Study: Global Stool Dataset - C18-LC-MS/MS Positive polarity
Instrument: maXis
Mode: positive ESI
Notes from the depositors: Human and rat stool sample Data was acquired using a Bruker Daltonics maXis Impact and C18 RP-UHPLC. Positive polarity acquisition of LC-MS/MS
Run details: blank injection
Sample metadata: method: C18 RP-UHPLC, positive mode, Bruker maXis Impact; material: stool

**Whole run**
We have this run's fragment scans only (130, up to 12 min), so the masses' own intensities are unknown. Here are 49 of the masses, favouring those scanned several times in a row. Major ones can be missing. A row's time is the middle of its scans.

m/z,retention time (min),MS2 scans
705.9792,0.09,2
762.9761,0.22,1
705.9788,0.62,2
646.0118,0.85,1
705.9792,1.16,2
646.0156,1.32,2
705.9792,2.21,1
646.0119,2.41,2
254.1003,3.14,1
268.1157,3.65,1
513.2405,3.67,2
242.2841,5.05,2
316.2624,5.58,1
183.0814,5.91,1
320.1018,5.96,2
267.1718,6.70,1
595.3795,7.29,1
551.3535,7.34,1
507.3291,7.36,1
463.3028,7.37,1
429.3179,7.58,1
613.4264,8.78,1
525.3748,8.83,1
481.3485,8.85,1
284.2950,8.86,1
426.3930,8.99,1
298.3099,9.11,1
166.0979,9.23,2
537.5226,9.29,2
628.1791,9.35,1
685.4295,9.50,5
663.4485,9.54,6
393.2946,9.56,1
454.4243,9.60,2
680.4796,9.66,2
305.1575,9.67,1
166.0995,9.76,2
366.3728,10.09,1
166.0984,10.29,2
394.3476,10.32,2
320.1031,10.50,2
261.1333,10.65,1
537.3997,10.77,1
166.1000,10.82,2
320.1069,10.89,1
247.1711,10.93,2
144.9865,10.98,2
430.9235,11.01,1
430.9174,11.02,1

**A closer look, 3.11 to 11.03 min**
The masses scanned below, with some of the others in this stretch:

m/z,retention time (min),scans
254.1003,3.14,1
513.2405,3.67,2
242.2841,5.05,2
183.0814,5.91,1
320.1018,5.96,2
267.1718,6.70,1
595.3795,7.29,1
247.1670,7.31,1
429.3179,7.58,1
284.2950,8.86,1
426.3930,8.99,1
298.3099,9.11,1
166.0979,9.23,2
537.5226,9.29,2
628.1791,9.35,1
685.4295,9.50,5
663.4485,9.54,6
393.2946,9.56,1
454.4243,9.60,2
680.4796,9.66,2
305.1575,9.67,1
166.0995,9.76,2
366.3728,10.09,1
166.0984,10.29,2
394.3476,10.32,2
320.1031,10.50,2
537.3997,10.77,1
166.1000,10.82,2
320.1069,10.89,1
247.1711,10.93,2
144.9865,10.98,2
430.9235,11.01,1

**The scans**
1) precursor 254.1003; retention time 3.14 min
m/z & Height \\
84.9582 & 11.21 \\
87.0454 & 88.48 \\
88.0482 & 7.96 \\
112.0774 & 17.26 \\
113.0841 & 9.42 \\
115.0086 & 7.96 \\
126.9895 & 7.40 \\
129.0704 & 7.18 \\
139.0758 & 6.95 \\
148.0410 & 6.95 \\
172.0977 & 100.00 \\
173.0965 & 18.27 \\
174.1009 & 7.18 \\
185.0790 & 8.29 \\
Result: Fragments: 172.0977 C8H14NO3+, 139.0758 C8H11O2+, 129.0704 C10H9+. Ion formula probably C10H17NNaO5+.

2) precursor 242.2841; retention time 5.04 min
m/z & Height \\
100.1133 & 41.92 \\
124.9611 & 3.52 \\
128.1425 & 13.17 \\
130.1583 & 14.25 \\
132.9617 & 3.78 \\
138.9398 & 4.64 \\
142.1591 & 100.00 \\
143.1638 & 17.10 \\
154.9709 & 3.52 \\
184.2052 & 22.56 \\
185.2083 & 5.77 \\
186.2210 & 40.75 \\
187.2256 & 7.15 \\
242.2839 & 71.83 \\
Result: Precursor loses C4H8 to 186.2210. The ion is C16H36N+. Class: Organonitrogen compounds. A better scan would help confirm this.

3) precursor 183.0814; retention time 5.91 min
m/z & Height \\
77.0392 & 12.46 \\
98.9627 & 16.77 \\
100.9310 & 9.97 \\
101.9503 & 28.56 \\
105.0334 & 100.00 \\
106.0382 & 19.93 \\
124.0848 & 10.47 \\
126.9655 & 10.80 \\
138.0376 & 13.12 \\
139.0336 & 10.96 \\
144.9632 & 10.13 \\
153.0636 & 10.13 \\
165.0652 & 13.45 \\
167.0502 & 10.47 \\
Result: Precursor loses C6H6 to 105.0334. The ion is C13H11O+. A better scan would help confirm this. Some main peaks are unassigned, so the spectrum may be mixed.

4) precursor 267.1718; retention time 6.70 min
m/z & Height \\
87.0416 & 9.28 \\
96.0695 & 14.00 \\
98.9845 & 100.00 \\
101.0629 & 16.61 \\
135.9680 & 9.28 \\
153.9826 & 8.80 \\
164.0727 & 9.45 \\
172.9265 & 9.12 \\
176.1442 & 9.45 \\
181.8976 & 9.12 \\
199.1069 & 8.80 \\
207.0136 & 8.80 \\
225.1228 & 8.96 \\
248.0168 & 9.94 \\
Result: Fragments: 225.1228 C9H22O4P+, 98.9845 H4O4P+. Ion formula probably C12H28O4P+.

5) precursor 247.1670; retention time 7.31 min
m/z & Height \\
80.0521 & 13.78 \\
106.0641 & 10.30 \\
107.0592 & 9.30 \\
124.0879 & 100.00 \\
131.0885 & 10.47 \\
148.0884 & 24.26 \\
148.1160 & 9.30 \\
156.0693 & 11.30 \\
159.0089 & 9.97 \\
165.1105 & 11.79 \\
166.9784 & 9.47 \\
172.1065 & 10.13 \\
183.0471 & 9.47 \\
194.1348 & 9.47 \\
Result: Ion formula probably C12H19N6+. A better scan would help confirm this.

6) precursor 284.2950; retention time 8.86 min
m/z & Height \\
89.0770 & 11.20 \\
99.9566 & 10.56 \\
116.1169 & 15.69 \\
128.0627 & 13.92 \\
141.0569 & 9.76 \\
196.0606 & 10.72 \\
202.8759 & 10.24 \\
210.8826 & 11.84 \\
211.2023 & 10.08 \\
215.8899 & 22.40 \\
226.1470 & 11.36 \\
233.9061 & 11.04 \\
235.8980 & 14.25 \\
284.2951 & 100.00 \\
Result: Ion formula probably C18H38NO+. Some main peaks are unassigned, so the spectrum may be mixed.

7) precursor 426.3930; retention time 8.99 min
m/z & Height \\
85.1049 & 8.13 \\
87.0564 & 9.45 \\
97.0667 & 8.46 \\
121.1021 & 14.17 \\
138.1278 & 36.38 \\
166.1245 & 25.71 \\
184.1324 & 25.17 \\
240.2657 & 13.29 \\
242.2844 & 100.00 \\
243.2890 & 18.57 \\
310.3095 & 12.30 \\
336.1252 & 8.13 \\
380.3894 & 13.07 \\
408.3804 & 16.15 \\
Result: Precursor loses H2O to 408.3804, CH2O2 to 380.3894. Assigned product ions: 242.2844 C16H36N+, 138.1278 C9H16N+. Ion formula probably C26H52NO3+.

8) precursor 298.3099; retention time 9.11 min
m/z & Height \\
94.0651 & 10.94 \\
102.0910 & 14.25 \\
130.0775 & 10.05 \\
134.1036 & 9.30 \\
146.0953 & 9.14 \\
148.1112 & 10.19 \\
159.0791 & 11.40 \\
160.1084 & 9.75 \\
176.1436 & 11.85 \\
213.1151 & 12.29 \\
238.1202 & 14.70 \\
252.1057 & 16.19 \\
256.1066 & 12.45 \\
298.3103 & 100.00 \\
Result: Ion formula probably C19H40NO+. A better scan would help confirm this.

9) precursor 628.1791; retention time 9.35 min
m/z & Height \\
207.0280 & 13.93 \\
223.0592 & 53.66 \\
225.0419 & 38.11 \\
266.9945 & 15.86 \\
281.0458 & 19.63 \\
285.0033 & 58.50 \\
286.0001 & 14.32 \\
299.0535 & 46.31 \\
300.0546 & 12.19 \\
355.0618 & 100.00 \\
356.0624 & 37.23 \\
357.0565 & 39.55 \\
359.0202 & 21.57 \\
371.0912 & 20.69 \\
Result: Not annotated.

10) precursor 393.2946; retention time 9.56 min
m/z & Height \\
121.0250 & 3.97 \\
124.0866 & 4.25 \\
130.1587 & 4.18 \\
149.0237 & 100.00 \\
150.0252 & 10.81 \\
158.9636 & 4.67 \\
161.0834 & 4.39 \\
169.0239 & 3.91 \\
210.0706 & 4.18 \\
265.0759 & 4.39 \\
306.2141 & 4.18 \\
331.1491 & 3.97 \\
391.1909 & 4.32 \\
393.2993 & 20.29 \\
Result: Ion formula probably C22H42NaO4+. A better scan would help confirm this.

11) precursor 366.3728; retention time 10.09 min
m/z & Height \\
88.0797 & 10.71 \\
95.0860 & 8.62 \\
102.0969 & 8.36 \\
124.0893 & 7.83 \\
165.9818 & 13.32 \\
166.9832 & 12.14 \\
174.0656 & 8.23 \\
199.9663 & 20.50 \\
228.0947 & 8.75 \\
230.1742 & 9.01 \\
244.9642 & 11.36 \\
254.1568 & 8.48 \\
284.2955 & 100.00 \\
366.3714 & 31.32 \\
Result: Assigned ions: 284.2955 C18H38NO+, 95.0860 C7H11+. Ion formula probably C24H48NO+.

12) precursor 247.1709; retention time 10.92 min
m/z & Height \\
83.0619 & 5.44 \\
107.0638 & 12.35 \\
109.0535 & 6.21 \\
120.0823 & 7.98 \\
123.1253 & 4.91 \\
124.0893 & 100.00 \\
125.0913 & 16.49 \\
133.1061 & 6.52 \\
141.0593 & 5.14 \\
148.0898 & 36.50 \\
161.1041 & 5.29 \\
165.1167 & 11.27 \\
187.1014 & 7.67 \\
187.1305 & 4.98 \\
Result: The ion is C16H23O2+. A better scan would help confirm this.

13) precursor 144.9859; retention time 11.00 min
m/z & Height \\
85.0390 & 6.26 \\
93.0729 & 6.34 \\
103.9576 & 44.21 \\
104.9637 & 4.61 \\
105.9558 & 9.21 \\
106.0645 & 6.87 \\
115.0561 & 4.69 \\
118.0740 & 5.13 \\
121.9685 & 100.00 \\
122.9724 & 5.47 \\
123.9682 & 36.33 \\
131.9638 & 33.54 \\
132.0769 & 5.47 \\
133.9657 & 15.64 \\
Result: Likely inorganic or metal-containing ion.

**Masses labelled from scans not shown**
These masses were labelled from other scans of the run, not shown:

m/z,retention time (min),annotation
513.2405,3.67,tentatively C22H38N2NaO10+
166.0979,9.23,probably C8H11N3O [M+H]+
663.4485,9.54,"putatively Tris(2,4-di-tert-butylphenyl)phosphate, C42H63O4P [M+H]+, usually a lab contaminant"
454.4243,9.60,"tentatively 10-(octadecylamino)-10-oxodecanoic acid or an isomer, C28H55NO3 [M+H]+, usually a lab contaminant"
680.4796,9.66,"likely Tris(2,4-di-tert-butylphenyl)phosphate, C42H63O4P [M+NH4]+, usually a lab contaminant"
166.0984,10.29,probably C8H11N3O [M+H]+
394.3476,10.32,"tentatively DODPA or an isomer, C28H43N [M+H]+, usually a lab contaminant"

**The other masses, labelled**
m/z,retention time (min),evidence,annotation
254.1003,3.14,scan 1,tentatively C10H17NNaO5+
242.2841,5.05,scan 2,probably C16H36N+
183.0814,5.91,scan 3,probably C13H11O+ (the spectrum may be mixed)
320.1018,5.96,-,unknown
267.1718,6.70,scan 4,tentatively C12H28O4P+
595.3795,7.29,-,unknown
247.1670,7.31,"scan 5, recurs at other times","tentatively C12H19N6+ (perhaps background, or a peak's tail)"
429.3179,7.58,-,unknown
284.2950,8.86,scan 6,tentatively C18H38NO+ (the spectrum may be mixed)
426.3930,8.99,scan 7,tentatively C26H52NO3+
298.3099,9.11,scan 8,tentatively C19H40NO+
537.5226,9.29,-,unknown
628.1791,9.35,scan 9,unknown
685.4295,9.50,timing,"probably [M+Na]+ of the molecule that gives 663.4485 (putatively Tris(2,4-di-tert-butylphenyl)phosphate), usually a lab contaminant"
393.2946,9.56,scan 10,tentatively C22H42NaO4+
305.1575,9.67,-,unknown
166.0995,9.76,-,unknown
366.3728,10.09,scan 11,tentatively C24H48NO+
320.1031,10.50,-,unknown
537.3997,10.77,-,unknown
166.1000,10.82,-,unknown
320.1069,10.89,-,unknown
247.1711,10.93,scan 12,probably C16H23O2+
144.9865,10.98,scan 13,probably an inorganic or metal-containing ion
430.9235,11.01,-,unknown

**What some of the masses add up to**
- At 9.54 min, 2 masses probably come from one molecule, putatively Tris(2,4-di-tert-butylphenyl)phosphate (C42H63O4P), usually a lab contaminant: 663.4485 [M+H]+ and 685.4295 [M+Na]+.